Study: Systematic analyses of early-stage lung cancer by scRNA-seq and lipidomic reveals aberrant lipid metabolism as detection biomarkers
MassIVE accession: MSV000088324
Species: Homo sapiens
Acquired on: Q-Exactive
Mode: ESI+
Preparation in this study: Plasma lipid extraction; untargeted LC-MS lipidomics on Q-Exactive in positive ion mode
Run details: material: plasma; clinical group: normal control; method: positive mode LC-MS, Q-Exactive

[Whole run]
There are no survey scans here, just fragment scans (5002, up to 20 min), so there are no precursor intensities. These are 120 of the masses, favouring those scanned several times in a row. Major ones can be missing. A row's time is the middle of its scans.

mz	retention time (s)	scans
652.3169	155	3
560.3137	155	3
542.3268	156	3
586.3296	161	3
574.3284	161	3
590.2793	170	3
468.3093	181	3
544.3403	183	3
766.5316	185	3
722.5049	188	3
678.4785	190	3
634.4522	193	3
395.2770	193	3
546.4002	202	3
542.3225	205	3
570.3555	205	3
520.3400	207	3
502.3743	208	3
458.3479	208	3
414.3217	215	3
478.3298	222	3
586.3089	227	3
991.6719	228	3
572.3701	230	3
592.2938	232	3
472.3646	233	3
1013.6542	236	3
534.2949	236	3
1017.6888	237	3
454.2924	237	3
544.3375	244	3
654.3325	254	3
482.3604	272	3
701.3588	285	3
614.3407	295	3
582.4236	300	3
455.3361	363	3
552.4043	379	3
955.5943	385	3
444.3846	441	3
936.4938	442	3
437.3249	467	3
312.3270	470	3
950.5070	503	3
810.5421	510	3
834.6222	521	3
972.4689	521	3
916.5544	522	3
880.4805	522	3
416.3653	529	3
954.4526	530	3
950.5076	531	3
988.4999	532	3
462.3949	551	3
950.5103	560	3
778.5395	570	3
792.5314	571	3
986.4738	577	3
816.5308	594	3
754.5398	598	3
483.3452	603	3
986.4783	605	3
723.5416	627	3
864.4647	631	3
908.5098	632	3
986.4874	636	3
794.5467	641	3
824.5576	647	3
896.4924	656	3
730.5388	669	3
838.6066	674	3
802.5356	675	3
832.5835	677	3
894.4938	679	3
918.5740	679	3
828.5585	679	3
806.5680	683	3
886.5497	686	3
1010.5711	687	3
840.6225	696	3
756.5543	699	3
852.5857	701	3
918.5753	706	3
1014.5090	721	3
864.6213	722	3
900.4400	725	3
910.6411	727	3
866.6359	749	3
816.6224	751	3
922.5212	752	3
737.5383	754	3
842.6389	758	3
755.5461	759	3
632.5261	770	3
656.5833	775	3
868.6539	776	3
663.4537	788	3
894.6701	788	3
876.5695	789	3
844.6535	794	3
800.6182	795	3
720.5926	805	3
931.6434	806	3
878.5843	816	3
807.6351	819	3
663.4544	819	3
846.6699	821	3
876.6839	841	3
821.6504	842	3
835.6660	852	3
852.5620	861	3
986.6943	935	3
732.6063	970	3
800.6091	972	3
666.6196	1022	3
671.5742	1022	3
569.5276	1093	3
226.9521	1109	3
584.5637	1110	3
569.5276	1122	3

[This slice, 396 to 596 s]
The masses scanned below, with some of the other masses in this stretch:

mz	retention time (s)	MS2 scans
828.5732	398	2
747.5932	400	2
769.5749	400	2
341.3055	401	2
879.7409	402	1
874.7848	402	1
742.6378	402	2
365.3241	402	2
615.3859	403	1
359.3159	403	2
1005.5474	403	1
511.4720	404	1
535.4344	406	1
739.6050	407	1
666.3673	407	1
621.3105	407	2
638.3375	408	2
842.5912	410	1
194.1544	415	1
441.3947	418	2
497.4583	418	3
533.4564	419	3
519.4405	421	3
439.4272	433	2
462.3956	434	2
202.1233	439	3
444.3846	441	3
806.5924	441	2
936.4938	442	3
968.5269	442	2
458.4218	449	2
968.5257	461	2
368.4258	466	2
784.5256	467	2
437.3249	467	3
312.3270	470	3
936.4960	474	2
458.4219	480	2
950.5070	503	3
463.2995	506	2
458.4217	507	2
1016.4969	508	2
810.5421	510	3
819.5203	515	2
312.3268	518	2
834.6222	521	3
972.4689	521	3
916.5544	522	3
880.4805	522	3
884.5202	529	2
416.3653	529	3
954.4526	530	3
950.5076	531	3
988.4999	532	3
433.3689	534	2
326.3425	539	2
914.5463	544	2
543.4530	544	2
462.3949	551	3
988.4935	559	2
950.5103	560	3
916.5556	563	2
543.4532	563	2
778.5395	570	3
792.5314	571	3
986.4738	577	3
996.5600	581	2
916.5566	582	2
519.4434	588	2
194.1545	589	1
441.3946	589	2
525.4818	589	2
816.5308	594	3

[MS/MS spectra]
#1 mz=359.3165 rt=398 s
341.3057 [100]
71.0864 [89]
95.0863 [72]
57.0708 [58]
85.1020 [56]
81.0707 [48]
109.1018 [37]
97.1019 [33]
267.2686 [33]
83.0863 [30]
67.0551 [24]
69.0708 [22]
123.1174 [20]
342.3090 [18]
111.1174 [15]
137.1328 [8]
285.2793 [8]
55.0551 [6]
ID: MG 18:0, C21H42O4, [M+H]+ (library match). Branching and the place of the chain on the backbone are not determined. Belongs to monoacylglycerol.
Peak assignments: 341.3057: C21H41O3+ (H2O lost) | 285.2793: C18H37O2+ (C3H6O2 lost) | 267.2686: C18H35O+ (C3H8O3 lost) | 137.1328: C10H17+ | 123.1174: C9H15+ | 111.1174: C8H15+ | 109.1018: C8H13+ | 97.1019: C7H13+ | 95.0863: C7H11+ | 85.1020: C6H13+ | 83.0863: C6H11+ | 81.0707: C6H9+ | 71.0864: C5H11+ | 69.0708: C5H9+ | 67.0551: C5H7+ | 57.0708: C4H9+ | 55.0551: C4H7+

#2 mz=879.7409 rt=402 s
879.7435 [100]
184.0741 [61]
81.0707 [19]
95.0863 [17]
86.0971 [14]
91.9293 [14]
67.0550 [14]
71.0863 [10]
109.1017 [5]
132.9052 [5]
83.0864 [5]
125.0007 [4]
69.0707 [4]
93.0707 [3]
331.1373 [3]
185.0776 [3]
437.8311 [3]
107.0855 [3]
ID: By mass alone: 109.1017 C8H13+, 95.0863 C7H11+, 93.0707 C7H9+, 86.0971 C5H12N+, 83.0864 C6H11+, 81.0707 C6H9+, 71.0863 C5H11+, 69.0707 C5H9+, 67.0550 C5H7+.

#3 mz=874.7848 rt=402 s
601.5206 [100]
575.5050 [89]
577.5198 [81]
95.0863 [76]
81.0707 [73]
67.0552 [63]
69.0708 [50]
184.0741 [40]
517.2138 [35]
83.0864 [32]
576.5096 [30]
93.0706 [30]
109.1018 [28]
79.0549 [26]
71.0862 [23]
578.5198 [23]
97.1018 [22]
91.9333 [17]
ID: Level 4: C55H104NO6+.
Peak assignments: 601.5206: C39H69O4+ | 578.5198: C36H68NO4+ | 577.5198: C37H69O4+ | 575.5050: C37H67O4+ | 109.1018: C8H13+ | 97.1018: C7H13+ | 95.0863: C7H11+ | 93.0706: C7H9+ | 83.0864: C6H11+ | 81.0707: C6H9+ | 79.0549: C6H7+ | 71.0862: C5H11+ | 69.0708: C5H9+ | 67.0552: C5H7+

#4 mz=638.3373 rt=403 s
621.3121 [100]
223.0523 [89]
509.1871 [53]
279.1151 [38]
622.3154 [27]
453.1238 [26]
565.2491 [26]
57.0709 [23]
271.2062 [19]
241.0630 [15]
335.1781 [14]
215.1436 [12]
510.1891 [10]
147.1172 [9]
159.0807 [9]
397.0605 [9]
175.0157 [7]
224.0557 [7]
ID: [M+NH4]+ of C33H50O7P2; best candidate, uncertain: CC(C)(C)c1ccc(OP2OCC3(CO2)COP(=O)(Oc2ccc(C(C)(C)C)cc2C(C)(C)C)OC3)c(C(C)(C)C)c1. (p = 0.55).
Chance of each structure for C33H50O7P2 [M+NH4]+: 0.55 CC(C)(C)c1ccc(OP2OCC3(CO2)COP(=O)(Oc2ccc(C(C)(C)C)cc2C(C)(C)C)OC3)c(C(C)(C)C)c1 | 0.45 something else
Peak assignments: 621.3121: C33H51O7P2+ (NH3 lost) | 565.2491: C29H43O7P2+ (C4H11N lost) | 509.1871: C25H35O7P2+ (C8H19N lost) | 453.1238: C21H27O7P2+ (C12H27N lost) | 397.0605: C17H19O7P2+ | 271.2062: C19H27O+ | 241.0630: C11H14O4P+ | 215.1436: C15H19O+ | 175.0157: C6H8O4P+ | 159.0807: C11H11O+ | 147.1172: C11H15+ | 57.0709: C4H9+

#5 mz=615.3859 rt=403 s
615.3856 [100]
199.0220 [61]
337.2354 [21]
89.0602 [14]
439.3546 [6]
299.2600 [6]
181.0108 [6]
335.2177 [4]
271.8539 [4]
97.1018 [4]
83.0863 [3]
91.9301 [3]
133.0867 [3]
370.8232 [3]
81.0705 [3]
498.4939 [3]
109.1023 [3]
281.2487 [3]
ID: Likely formula C34H56O8 ([M+Na]+, ion C34H56NaO8+). Another ion of the same compound would help confirm this. (p = 0.78).
Peak assignments: 615.3856: precursor | 439.3546: C28H48NaO2+ (C6H8O6 lost) | 337.2354: C18H34NaO4+ | 299.2600: C18H35O3+ | 199.0220: C6H8NaO6+ | 181.0108: C6H6NaO5+ | 109.1023: C8H13+ | 97.1018: C7H13+ | 83.0863: C6H11+ | 81.0705: C6H9+

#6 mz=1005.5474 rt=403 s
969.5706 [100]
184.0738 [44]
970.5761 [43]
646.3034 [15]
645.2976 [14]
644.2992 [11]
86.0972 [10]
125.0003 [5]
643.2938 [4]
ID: Neutral losses: HCl to 969.5706. By mass alone: 86.0972 C5H12N+.

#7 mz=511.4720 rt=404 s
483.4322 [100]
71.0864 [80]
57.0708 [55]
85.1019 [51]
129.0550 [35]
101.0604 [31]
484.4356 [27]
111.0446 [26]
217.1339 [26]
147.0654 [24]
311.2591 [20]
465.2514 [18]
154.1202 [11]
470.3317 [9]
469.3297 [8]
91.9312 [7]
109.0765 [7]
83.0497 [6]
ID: Composition C32H63O4+; not identified further. (p = 0.99). Likely class: Fatty Acyls.
Peak assignments: 311.2591: C19H35O3+ | 147.0654: C6H11O4+ | 129.0550: C6H9O3+ | 111.0446: C6H7O2+ | 101.0604: C5H9O2+ | 85.1019: C6H13+ | 83.0497: C5H7O+ | 71.0864: C5H11+ | 57.0708: C4H9+

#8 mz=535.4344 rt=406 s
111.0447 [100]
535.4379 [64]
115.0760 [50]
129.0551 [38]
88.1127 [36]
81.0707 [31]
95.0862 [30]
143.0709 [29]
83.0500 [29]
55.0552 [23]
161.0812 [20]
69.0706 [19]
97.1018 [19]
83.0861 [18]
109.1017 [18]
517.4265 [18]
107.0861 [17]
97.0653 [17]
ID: Tentative formulas, best first: C28H59N2O7+ 0.12. Neutral losses: H2O to 517.4265. By mass alone: 109.1017 C8H13+, 107.0861 C8H11+, 97.1018 C7H13+, 95.0862 C7H11+, 88.1127 C5H14N+, 83.0861 C6H11+, 81.0707 C6H9+, 69.0706 C5H9+, 55.0552 C4H7+.

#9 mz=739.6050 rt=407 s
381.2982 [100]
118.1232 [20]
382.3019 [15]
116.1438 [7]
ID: Appears at about the same time as scan 1, and together they fit one molecule, C21H42O4, as [M+H]+ there and [2M+Na]+ here. That would make the ion C42H84NaO8+.
Peak assignments: 381.2982: C21H42NaO4+

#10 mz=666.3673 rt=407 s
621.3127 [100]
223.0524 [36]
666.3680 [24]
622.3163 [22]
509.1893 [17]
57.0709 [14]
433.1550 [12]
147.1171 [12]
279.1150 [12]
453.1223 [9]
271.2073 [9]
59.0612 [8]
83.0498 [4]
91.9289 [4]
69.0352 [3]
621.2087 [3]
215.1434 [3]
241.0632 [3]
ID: Neutral losses: C2H7N to 621.3127. By mass alone: 59.0612 C2H7N2+, 57.0709 C4H9+.

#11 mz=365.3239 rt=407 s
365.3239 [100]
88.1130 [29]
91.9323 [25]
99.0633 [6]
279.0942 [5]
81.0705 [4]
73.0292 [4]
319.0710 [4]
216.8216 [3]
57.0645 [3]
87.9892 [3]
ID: By mass alone: 88.1130 C5H14N+, 81.0705 C6H9+, 73.0292 C3H5O2+.

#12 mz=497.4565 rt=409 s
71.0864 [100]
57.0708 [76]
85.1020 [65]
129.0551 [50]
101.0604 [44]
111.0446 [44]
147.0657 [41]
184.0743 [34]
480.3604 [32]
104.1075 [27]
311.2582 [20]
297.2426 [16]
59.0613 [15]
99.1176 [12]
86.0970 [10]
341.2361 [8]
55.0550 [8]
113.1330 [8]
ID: By mass alone: 113.1330 C8H17+, 104.1075 C5H14NO+, 99.1176 C7H15+, 86.0970 C5H12N+, 85.1020 C6H13+, 71.0864 C5H11+, 59.0613 C2H7N2+, 57.0708 C4H9+, 55.0550 C4H7+. Possible markers: 104.1075 (choline).

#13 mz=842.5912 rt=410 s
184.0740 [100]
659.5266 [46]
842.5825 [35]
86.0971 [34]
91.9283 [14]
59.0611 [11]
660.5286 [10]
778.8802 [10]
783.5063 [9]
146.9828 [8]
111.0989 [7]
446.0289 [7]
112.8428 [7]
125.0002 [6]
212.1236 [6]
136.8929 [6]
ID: By mass alone: 86.0971 C5H12N+, 59.0611 C2H7N2+.

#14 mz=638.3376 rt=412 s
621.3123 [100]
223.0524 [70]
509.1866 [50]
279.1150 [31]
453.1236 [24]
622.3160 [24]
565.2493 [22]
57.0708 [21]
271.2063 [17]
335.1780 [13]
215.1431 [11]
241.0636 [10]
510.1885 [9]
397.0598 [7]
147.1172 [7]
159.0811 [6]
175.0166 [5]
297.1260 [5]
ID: [M+NH4]+ of C33H50O7P2; best candidate, uncertain: CC(C)(C)c1ccc(OP2OCC3(CO2)COP(=O)(Oc2ccc(C(C)(C)C)cc2C(C)(C)C)OC3)c(C(C)(C)C)c1. (p = 0.55).
Chance of each structure for C33H50O7P2 [M+NH4]+: 0.55 CC(C)(C)c1ccc(OP2OCC3(CO2)COP(=O)(Oc2ccc(C(C)(C)C)cc2C(C)(C)C)OC3)c(C(C)(C)C)c1 | 0.45 something else
Peak assignments: 621.3123: C33H51O7P2+ (NH3 lost) | 565.2493: C29H43O7P2+ (C4H11N lost) | 509.1866: C25H35O7P2+ (C8H19N lost) | 453.1236: C21H27O7P2+ (C12H27N lost) | 397.0598: C17H19O7P2+ | 297.1260: C15H22O4P+ | 271.2063: C19H27O+ | 241.0636: C11H14O4P+ | 215.1431: C15H19O+ | 175.0166: C6H8O4P+ | 159.0811: C11H11O+ | 147.1172: C11H15+ | 57.0708: C4H9+

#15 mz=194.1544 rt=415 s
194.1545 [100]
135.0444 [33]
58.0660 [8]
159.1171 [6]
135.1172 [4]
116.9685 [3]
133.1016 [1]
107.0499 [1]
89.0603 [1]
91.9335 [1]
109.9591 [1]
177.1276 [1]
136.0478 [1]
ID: Likely formula C12H19NO ([M+H]+, ion C12H20NO+).

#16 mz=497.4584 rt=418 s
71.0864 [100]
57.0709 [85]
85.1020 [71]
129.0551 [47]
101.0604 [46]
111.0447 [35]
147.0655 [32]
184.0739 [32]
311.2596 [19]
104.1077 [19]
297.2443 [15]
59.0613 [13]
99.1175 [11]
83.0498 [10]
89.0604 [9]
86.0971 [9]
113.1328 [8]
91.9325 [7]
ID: By mass alone: 113.1328 C8H17+, 104.1077 C5H14NO+, 99.1175 C7H15+, 89.0604 C4H9O2+, 86.0971 C5H12N+, 85.1020 C6H13+, 71.0864 C5H11+, 59.0613 C2H7N2+, 57.0709 C4H9+. Possible markers: 104.1077 (choline).

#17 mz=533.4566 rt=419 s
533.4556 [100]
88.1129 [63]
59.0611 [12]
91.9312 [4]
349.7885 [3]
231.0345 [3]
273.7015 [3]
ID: Composition C32H62NaO4+; not identified further. Another ion of the same compound would help confirm this.

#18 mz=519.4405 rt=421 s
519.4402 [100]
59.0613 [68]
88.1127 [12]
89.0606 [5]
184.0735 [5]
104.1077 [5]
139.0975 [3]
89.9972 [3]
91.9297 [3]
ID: Composition C31H60NaO4+; not identified further. Another ion of the same compound would help confirm this.

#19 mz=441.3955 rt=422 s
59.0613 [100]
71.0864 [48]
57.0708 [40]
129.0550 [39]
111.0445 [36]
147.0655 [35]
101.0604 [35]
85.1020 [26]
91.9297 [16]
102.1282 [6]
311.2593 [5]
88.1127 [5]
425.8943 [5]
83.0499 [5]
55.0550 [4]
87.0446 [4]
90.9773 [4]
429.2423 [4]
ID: Likely formula C27H52O4 ([M+H]+, ion C27H53O4+). (p = 0.90). Likely class: Fatty Acyls.
Chance of each structure for C27H52O4 [M+H]+: 0.14 CCCCCCCCCCCCCOC(=O)CCCCC(=O)OCCCCCCCC (in silico) | 0.86 something else
Peak assignments: 311.2593: C19H35O3+ (C8H18O lost) | 147.0655: C6H11O4+ | 129.0550: C6H9O3+ | 111.0445: C6H7O2+ | 101.0604: C5H9O2+ | 87.0446: C4H7O2+ | 85.1020: C6H13+ | 83.0499: C5H7O+ | 71.0864: C5H11+ | 57.0708: C4H9+ | 55.0550: C4H7+

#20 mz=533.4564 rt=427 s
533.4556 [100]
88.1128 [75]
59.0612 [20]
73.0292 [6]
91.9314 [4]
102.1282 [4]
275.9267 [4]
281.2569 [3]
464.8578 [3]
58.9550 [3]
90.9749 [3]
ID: Composition C32H62NaO4+; not identified further. Another ion of the same compound would help confirm this.

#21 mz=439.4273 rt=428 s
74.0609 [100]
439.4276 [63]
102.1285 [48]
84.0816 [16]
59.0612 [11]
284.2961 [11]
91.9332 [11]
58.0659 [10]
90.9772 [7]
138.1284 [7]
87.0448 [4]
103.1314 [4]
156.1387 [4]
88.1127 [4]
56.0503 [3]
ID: [M+H]+ of C27H54N2O2; a weak lead is CCCCCCCCCCCCCCCCCC(=O)NC1CC(C)(C)N(O)C(C)(C)C1 or something close to it. (p = 0.57).
Peak assignments: 439.4276: precursor | 284.2961: C18H38NO+ (C9H17NO lost) | 138.1284: C9H16N+ | 102.1285: C6H16N+ | 87.0448: C4H7O2+ | 84.0816: C5H10N+ | 74.0609: C3H8NO+ | 59.0612: C2H7N2+ | 58.0659: C3H8N+

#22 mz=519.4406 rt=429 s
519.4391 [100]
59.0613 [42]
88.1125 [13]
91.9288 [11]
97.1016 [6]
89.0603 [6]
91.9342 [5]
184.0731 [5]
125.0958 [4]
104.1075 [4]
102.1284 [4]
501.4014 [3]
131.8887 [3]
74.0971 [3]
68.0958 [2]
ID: Composition C31H60NaO4+; not identified further. Another ion of the same compound would help confirm this.

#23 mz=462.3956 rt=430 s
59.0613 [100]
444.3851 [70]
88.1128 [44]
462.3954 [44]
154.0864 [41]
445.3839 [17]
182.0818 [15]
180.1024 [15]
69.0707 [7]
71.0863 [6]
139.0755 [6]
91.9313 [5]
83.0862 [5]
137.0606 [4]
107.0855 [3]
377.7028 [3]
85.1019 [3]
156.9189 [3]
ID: Tentative composition C29H52NO3+. A better scan would help confirm this. (p = 0.87).
Peak assignments: 462.3954: precursor | 444.3851: C29H50NO2+ (H2O lost) | 182.0818: C9H12NO3+ | 180.1024: C10H14NO2+ | 154.0864: C8H12NO2+ | 139.0755: C8H11O2+ | 137.0606: C8H9O2+ | 88.1128: C5H14N+ | 83.0862: C6H11+ | 71.0863: C5H11+ | 69.0707: C5H9+

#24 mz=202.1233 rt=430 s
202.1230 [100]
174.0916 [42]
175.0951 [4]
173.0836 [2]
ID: [M+H]+ of C13H15NO; best candidate, uncertain: 6-ethoxy-2,4-dimethylquinoline, CCOc1ccc2nc(C)cc(C)c2c1. (p = 0.67). Likely class: Quinolines and derivatives.
Chance of each structure for C13H15NO [M+H]+: 0.67 6-ethoxy-2,4-dimethylquinoline, CCOc1ccc2nc(C)cc(C)c2c1 | 0.33 something else
Peak assignments: 202.1230: precursor | 174.0916: C11H12NO+ (C2H4 lost)

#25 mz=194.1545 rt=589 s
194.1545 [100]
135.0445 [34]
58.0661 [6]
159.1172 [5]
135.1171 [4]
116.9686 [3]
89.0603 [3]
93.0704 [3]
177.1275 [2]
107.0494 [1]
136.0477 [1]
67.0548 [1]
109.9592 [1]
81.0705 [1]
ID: Likely formula C12H19NO ([M+H]+, ion C12H20NO+).

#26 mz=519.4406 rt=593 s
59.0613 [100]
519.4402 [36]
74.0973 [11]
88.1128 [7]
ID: Composition C31H60NaO4+; not identified further. Another ion of the same compound would help confirm this. Much of the strong signal is not assigned to this ion.

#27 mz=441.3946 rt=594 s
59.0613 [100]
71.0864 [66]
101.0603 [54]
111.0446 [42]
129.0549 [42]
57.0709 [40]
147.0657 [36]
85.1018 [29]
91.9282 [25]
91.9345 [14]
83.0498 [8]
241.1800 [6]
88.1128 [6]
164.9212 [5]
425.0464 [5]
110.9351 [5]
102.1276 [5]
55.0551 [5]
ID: Likely formula C27H52O4 ([M+H]+, ion C27H53O4+). (p = 0.89). Likely class: Fatty Acyls.
Chance of each structure for C27H52O4 [M+H]+: 0.14 CCCCCCCCCCCCCOC(=O)CCCCC(=O)OCCCCCCCC (in silico) | 0.86 something else
Peak assignments: 241.1800: C14H25O3+ | 147.0657: C6H11O4+ | 129.0549: C6H9O3+ | 111.0446: C6H7O2+ | 101.0603: C5H9O2+ | 85.1018: C6H13+ | 83.0498: C5H7O+ | 71.0864: C5H11+ | 57.0709: C4H9+ | 55.0551: C4H7+

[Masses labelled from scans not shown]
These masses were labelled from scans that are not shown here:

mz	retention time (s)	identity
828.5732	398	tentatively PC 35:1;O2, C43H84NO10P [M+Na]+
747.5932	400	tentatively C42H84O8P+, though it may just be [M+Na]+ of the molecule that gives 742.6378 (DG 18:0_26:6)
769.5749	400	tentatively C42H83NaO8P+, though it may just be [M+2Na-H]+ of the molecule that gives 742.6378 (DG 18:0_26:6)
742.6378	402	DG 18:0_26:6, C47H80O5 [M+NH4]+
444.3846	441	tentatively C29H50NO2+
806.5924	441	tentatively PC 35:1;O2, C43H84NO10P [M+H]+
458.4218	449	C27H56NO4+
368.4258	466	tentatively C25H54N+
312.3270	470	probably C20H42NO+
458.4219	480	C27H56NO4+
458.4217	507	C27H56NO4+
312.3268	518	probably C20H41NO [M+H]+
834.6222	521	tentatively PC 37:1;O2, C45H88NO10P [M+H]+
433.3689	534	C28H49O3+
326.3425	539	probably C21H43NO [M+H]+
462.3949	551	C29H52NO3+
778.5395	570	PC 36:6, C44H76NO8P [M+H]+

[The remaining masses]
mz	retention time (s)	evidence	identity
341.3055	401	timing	probably [M+H-H2O]+ of the molecule that gives 359.3159 (putatively MG 18:0)
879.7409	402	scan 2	not assigned
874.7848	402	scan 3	C55H104NO6+
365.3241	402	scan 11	not assigned
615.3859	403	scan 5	probably C34H56O8 [M+Na]+
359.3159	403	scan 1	putatively MG 18:0, C21H42O4 [M+H]+
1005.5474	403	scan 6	not assigned
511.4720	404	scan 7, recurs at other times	C32H63O4+ (perhaps background, or a peak's tail)
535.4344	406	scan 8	not assigned
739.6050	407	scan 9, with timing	probably [2M+Na]+ of the molecule that gives 359.3159 (putatively MG 18:0)
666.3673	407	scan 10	not assigned
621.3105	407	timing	probably [M+H]+ of the molecule that gives 638.3375 (C33H50O7P2), usually a lab contaminant
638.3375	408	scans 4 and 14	tentatively CC(C)(C)c1ccc(OP2OCC3(CO2)COP(=O)(Oc2ccc(C(C)(C)C)cc2C(C)(C)C)OC3)c(C(C)(C)C)c1, C33H50O7P2 [M+NH4]+, usually a lab contaminant
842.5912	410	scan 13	not assigned
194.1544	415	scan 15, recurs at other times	probably C12H19NO [M+H]+ (perhaps background, or a peak's tail)
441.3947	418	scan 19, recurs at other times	probably C27H52O4 [M+H]+ (perhaps background, or a peak's tail)
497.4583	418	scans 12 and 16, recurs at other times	not assigned (perhaps background, or a peak's tail)
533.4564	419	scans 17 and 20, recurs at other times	probably C32H62NaO4+ (perhaps background, or a peak's tail)
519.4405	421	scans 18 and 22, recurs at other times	probably C31H60NaO4+ (perhaps background, or a peak's tail)
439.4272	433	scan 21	tentatively CCCCCCCCCCCCCCCCCC(=O)NC1CC(C)(C)N(O)C(C)(C)C1 or an isomer, C27H54N2O2 [M+H]+, usually a lab contaminant
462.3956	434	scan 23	tentatively C29H52NO3+
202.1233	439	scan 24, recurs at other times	tentatively 6-ethoxy-2,4-dimethylquinoline, C13H15NO [M+H]+ (perhaps background, or a peak's tail)
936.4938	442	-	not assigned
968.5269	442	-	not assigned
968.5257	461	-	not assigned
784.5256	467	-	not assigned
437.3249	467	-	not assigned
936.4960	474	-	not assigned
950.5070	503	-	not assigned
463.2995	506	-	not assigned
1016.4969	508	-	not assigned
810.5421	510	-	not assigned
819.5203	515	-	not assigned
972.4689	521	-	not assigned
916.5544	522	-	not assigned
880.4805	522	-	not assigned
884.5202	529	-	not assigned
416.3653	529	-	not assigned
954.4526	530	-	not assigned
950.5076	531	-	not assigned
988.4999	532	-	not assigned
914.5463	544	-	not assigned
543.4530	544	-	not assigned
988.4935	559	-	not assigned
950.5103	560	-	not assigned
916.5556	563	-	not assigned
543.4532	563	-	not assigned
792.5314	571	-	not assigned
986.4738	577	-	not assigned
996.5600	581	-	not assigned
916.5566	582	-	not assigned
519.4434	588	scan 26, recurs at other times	probably C31H60NaO4+ (the spectrum may be mixed) (perhaps background, or a peak's tail)
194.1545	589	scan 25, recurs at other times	probably C12H19NO [M+H]+ (perhaps background, or a peak's tail)
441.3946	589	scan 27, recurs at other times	probably C27H52O4 [M+H]+ (perhaps background, or a peak's tail)
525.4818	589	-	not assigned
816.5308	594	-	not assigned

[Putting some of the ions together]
- At 403 s, 3 masses probably come from one molecule, putatively MG 18:0 (C21H42O4): 359.3159 [M+H]+, 341.3055 [M+H-H2O]+ and 739.6050 [2M+Na]+.
- At 408 s, 2 masses probably come from one molecule, tentatively CC(C)(C)c1ccc(OP2OCC3(CO2)COP(=O)(Oc2ccc(C(C)(C)C)cc2C(C)(C)C)OC3)c(C(C)(C)C)c1 (C33H50O7P2), usually a lab contaminant: 638.3375 [M+NH4]+ and 621.3105 [M+H]+.